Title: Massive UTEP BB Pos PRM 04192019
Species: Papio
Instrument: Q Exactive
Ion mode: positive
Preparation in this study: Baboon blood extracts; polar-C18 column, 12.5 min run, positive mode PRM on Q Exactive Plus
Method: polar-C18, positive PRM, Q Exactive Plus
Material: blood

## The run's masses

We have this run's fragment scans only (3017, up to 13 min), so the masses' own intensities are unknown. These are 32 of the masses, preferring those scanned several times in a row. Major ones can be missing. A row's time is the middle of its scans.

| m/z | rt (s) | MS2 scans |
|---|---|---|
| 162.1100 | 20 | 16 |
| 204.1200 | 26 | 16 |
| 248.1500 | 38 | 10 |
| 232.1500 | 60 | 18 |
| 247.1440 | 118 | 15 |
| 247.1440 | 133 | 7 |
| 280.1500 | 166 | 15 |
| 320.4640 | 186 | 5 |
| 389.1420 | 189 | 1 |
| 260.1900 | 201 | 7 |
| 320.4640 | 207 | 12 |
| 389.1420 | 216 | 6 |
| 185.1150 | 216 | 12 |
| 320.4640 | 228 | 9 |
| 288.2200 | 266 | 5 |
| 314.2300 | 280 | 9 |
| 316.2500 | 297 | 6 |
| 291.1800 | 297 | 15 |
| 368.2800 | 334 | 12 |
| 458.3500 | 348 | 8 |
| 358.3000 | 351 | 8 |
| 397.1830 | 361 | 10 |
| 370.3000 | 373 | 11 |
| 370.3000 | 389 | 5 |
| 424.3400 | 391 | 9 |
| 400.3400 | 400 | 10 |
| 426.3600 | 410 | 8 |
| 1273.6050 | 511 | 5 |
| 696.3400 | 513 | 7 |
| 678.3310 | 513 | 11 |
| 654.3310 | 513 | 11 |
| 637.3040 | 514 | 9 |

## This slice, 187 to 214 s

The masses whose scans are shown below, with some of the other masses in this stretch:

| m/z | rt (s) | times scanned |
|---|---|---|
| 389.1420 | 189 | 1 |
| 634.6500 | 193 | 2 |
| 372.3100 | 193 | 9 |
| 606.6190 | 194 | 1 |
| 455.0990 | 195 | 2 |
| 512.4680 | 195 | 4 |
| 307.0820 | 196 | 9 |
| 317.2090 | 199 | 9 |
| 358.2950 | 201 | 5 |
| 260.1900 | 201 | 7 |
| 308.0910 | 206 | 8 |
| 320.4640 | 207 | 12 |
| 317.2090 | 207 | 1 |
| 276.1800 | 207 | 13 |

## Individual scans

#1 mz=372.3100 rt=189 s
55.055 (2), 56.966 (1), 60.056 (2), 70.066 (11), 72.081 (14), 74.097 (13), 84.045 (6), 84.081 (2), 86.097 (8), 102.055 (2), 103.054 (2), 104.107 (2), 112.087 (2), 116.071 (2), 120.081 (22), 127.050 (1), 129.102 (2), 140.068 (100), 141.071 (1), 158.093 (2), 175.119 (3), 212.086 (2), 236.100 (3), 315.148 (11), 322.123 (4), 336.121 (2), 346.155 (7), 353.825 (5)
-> Tentative composition C21H42NO4+. A better scan would help confirm this. Some main peaks are unassigned, so the spectrum may be mixed.

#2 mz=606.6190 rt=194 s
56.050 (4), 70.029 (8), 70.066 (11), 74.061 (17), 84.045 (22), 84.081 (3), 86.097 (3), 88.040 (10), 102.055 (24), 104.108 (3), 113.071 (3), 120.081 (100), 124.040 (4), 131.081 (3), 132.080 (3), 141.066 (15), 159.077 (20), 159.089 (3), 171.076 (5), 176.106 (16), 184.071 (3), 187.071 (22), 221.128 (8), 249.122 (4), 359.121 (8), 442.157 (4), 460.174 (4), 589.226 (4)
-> Candidate ion formulas, none certain: C40H80NO2+, score 0.51. Under C40H80NO2+: fragments: 120.081 C8H10N+, 102.055 C4H8NO2+, 88.040 C3H6NO2+, 84.045 C4H6NO+, 74.061 C3H8NO+, 70.066 C4H8N+, 70.029 C3H4NO+, 56.050 C3H6N+.

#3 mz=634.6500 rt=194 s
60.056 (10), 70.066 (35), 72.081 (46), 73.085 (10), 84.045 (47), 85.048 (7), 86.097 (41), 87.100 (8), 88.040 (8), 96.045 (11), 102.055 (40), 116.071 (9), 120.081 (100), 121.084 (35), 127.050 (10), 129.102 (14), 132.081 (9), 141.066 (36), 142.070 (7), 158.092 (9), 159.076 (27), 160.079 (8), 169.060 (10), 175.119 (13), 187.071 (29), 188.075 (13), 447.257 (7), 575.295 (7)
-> Small ions: 120.081 C8H10N+, 116.071 C5H10NO2+, 102.055 C4H8NO2+, 88.040 C3H6NO2+, 86.097 C5H12N+, 84.045 C4H6NO+, 72.081 C4H10N+, 70.066 C4H8N+. Candidate ion formulas, none certain: C42H84NO2+, score 0.41.

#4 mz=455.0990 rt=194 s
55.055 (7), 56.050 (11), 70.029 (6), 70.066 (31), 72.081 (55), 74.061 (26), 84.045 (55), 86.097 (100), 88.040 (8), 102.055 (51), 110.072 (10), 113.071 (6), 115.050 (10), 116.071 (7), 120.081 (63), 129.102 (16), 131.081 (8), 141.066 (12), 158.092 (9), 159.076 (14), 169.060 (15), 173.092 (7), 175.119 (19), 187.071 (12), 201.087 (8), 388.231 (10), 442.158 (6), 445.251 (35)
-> Small ions: 120.081 C8H10N+, 116.071 C5H10NO2+, 102.055 C4H8NO2+, 88.040 C3H6NO2+, 86.097 C5H12N+, 84.045 C4H6NO+, 74.061 C3H8NO+, 72.081 C4H10N+, 70.066 C4H8N+, 70.029 C3H4NO+, 56.050 C3H6N+, 55.055 C4H7+.

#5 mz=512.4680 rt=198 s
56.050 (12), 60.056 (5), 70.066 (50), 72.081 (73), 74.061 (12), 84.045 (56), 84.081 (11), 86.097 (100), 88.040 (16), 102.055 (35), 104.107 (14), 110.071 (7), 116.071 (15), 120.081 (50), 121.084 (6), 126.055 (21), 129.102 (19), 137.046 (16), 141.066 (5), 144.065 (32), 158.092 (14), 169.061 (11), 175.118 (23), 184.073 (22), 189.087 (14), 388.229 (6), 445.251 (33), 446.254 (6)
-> Small ions: 116.071 C5H10NO2+, 104.107 C5H14NO+, 102.055 C4H8NO2+, 88.040 C3H6NO2+, 86.097 C5H12N+, 84.081 C5H10N+, 84.045 C4H6NO+, 74.061 C3H8NO+, 72.081 C4H10N+, 70.066 C4H8N+, 56.050 C3H6N+. Candidate ion formulas, none certain: C31H62NO4+, score 0.38.

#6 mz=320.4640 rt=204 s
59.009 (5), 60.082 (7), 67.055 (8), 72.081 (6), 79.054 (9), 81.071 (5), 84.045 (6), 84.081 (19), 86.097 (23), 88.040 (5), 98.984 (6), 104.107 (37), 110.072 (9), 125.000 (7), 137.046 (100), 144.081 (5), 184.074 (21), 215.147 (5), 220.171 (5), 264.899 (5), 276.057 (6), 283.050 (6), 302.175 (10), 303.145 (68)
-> Small ions: 104.107 C5H14NO+, 88.040 C3H6NO2+, 86.097 C5H12N+, 84.081 C5H10N+, 84.045 C4H6NO+, 81.071 C6H9+, 79.054 C6H7+, 72.081 C4H10N+, 67.055 C5H7+, 60.082 C3H10N+.

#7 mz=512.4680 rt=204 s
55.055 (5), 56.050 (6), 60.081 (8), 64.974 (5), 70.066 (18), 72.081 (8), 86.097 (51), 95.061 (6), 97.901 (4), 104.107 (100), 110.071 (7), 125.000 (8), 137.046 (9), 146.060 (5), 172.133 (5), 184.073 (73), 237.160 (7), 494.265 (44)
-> Small ions: 104.107 C5H14NO+, 95.061 C5H7N2+, 86.097 C5H12N+, 72.081 C4H10N+, 70.066 C4H8N+, 60.081 C3H10N+, 56.050 C3H6N+.

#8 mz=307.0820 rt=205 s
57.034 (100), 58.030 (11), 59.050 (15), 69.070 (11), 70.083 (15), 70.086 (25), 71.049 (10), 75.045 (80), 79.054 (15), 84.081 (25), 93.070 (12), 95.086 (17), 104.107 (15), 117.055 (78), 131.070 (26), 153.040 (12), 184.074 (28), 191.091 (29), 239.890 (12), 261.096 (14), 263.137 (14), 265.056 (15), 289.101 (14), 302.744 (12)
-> Small ions: 117.055 C5H9O3+, 104.107 C5H14NO+, 95.086 C7H11+, 84.081 C5H10N+, 79.054 C6H7+, 75.045 C3H7O2+, 69.070 C5H9+, 59.050 C3H7O+, 58.030 C2H4NO+, 57.034 C3H5O+.

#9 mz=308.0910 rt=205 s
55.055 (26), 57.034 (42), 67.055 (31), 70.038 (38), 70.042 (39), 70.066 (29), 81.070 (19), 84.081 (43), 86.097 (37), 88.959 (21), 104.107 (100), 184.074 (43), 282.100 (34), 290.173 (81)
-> Small ions: 104.107 C5H14NO+, 86.097 C5H12N+, 84.081 C5H10N+, 81.070 C6H9+, 70.066 C4H8N+, 67.055 C5H7+, 57.034 C3H5O+, 55.055 C4H7+.

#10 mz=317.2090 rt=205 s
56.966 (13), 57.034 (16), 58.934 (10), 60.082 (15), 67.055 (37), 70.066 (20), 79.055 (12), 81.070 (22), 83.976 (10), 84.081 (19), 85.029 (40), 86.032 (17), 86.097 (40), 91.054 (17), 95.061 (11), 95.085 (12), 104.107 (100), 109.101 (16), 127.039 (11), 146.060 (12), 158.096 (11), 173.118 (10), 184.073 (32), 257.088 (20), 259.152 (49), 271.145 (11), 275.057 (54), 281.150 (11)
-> Small ions: 109.101 C8H13+, 104.107 C5H14NO+, 95.061 C5H7N2+, 91.054 C7H7+, 86.097 C5H12N+, 85.029 C4H5O2+, 84.081 C5H10N+, 81.070 C6H9+, 79.055 C6H7+, 70.066 C4H8N+, 67.055 C5H7+, 60.082 C3H10N+, 57.034 C3H5O+.

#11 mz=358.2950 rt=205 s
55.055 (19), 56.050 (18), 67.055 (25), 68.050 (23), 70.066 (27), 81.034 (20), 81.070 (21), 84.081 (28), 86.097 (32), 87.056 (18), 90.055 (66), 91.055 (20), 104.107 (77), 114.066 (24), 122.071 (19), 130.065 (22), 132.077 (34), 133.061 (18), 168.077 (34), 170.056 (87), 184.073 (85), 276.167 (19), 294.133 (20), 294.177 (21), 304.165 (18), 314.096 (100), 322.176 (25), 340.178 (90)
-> Small ions: 104.107 C5H14NO+, 91.055 C7H7+, 90.055 C3H8NO2+, 87.056 C3H7N2O+, 86.097 C5H12N+, 84.081 C5H10N+, 81.070 C6H9+, 70.066 C4H8N+, 68.050 C4H6N+, 67.055 C5H7+, 56.050 C3H6N+, 55.055 C4H7+.

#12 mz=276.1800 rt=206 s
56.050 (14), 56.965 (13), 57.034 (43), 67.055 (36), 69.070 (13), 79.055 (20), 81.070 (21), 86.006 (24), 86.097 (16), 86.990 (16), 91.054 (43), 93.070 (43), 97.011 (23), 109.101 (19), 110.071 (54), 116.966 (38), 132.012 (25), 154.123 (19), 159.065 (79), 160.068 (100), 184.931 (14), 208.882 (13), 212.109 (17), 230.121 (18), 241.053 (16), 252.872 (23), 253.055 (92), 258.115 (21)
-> The ion is C13H26NO5+. A better scan would help confirm this.

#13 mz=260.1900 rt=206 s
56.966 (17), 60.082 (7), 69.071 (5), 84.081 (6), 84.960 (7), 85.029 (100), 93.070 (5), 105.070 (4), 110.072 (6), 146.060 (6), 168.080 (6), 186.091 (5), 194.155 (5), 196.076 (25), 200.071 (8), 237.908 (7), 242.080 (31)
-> Small ions: 84.081 C5H10N+, 60.082 C3H10N+.

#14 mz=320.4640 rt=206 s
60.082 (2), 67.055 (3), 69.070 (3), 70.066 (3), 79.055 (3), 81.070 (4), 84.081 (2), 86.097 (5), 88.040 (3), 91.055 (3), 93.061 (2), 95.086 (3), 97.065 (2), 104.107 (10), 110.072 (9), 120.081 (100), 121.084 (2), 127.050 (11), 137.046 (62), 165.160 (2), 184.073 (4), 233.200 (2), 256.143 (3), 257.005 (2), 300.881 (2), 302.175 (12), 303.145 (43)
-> Small ions: 120.081 C8H10N+, 104.107 C5H14NO+.

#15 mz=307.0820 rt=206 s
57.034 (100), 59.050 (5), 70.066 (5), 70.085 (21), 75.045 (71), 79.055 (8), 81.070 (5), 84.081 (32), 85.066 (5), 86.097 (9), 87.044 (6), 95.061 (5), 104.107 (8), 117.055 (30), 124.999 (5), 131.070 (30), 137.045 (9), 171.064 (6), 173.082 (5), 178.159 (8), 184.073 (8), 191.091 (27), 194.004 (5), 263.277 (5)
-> Small ions: 117.055 C5H9O3+, 104.107 C5H14NO+, 87.044 C4H7O2+, 86.097 C5H12N+, 84.081 C5H10N+, 81.070 C6H9+, 79.055 C6H7+, 75.045 C3H7O2+, 57.034 C3H5O+.

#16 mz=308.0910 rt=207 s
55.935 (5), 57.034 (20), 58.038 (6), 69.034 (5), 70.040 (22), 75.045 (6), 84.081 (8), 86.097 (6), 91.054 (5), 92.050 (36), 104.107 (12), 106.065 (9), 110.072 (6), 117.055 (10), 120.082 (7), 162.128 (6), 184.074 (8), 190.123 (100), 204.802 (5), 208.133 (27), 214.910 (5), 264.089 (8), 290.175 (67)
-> Tentative composition C17H11N5Na+. A better scan would help confirm this.

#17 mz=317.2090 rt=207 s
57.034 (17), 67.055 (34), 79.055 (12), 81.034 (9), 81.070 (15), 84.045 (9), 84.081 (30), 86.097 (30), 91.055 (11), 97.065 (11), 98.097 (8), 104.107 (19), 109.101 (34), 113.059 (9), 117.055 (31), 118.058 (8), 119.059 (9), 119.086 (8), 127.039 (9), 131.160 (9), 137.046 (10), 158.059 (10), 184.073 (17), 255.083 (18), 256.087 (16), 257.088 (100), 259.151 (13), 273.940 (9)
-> Small ions: 119.086 C9H11+, 117.055 C5H9O3+, 109.101 C8H13+, 104.107 C5H14NO+, 98.097 C6H12N+, 91.055 C7H7+, 86.097 C5H12N+, 84.081 C5H10N+, 84.045 C4H6NO+, 81.070 C6H9+, 79.055 C6H7+, 67.055 C5H7+, 57.034 C3H5O+.

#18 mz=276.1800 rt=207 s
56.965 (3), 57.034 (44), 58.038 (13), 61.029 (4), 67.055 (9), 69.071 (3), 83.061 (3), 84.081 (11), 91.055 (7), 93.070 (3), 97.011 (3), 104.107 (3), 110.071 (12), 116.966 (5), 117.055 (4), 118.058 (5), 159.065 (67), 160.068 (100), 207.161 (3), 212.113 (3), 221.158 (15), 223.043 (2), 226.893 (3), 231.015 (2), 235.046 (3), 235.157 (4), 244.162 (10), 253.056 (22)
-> The ion is C13H26NO5+. A better scan would help confirm this.

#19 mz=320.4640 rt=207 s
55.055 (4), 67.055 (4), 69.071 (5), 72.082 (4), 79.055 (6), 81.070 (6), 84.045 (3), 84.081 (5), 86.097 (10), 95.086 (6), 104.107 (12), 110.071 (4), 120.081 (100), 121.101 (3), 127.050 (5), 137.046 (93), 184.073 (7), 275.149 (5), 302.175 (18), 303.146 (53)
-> Small ions: 120.081 C8H10N+, 104.107 C5H14NO+, 95.086 C7H11+, 86.097 C5H12N+, 81.070 C6H9+, 79.055 C6H7+.

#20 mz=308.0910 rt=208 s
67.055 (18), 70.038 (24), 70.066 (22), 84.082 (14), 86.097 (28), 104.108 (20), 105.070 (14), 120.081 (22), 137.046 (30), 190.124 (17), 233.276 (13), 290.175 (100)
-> Tentative composition C17H11N5Na+. A better scan would help confirm this.

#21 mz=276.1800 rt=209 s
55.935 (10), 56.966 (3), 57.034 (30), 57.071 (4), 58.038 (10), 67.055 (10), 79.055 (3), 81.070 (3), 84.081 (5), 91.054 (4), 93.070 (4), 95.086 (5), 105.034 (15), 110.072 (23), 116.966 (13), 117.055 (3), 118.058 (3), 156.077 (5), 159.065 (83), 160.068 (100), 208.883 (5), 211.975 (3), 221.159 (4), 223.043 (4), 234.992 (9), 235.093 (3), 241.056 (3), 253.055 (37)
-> The ion is C13H26NO5+. A better scan would help confirm this. Some main peaks are unassigned, so the spectrum may be mixed.

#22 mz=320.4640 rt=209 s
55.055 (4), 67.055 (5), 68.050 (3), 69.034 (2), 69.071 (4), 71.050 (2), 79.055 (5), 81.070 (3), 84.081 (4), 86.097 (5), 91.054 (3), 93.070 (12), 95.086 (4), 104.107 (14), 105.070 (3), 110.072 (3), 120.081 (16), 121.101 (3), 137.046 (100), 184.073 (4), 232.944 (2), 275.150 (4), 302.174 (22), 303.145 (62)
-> Small ions: 104.107 C5H14NO+, 93.070 C7H9+, 79.055 C6H7+.

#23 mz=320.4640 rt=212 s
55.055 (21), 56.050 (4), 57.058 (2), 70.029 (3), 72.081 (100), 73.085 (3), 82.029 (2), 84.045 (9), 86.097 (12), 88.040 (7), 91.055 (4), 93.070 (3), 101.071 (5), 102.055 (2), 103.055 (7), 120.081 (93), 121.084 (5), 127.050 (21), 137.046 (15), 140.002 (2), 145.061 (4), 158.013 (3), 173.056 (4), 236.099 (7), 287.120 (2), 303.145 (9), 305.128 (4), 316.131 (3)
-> Small ions: 120.081 C8H10N+, 103.055 C8H7+, 88.040 C3H6NO2+, 86.097 C5H12N+, 84.045 C4H6NO+, 72.081 C4H10N+, 55.055 C4H7+.

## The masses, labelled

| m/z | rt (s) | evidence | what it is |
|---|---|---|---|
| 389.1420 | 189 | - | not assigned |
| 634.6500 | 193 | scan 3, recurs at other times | not assigned (perhaps background, or a peak's tail) |
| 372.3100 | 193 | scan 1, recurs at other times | tentatively C21H42NO4+ (the spectrum may be mixed) (perhaps background, or a peak's tail) |
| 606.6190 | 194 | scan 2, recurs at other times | not assigned (perhaps background, or a peak's tail) |
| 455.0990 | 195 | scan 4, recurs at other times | not assigned (perhaps background, or a peak's tail) |
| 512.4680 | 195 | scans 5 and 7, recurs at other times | not assigned (perhaps background, or a peak's tail) |
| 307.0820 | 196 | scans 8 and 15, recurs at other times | not assigned (perhaps background, or a peak's tail) |
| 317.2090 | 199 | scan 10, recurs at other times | not assigned (perhaps background, or a peak's tail) |
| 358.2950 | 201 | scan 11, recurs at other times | not assigned (perhaps background, or a peak's tail) |
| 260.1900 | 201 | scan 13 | not assigned |
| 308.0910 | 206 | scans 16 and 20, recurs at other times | tentatively C17H11N5Na+ (perhaps background, or a peak's tail) |
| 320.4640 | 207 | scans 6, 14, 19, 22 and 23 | not assigned |
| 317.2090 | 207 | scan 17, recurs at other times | not assigned (perhaps background, or a peak's tail) |
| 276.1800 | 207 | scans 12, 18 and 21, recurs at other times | probably C13H26NO5+ (perhaps background, or a peak's tail) |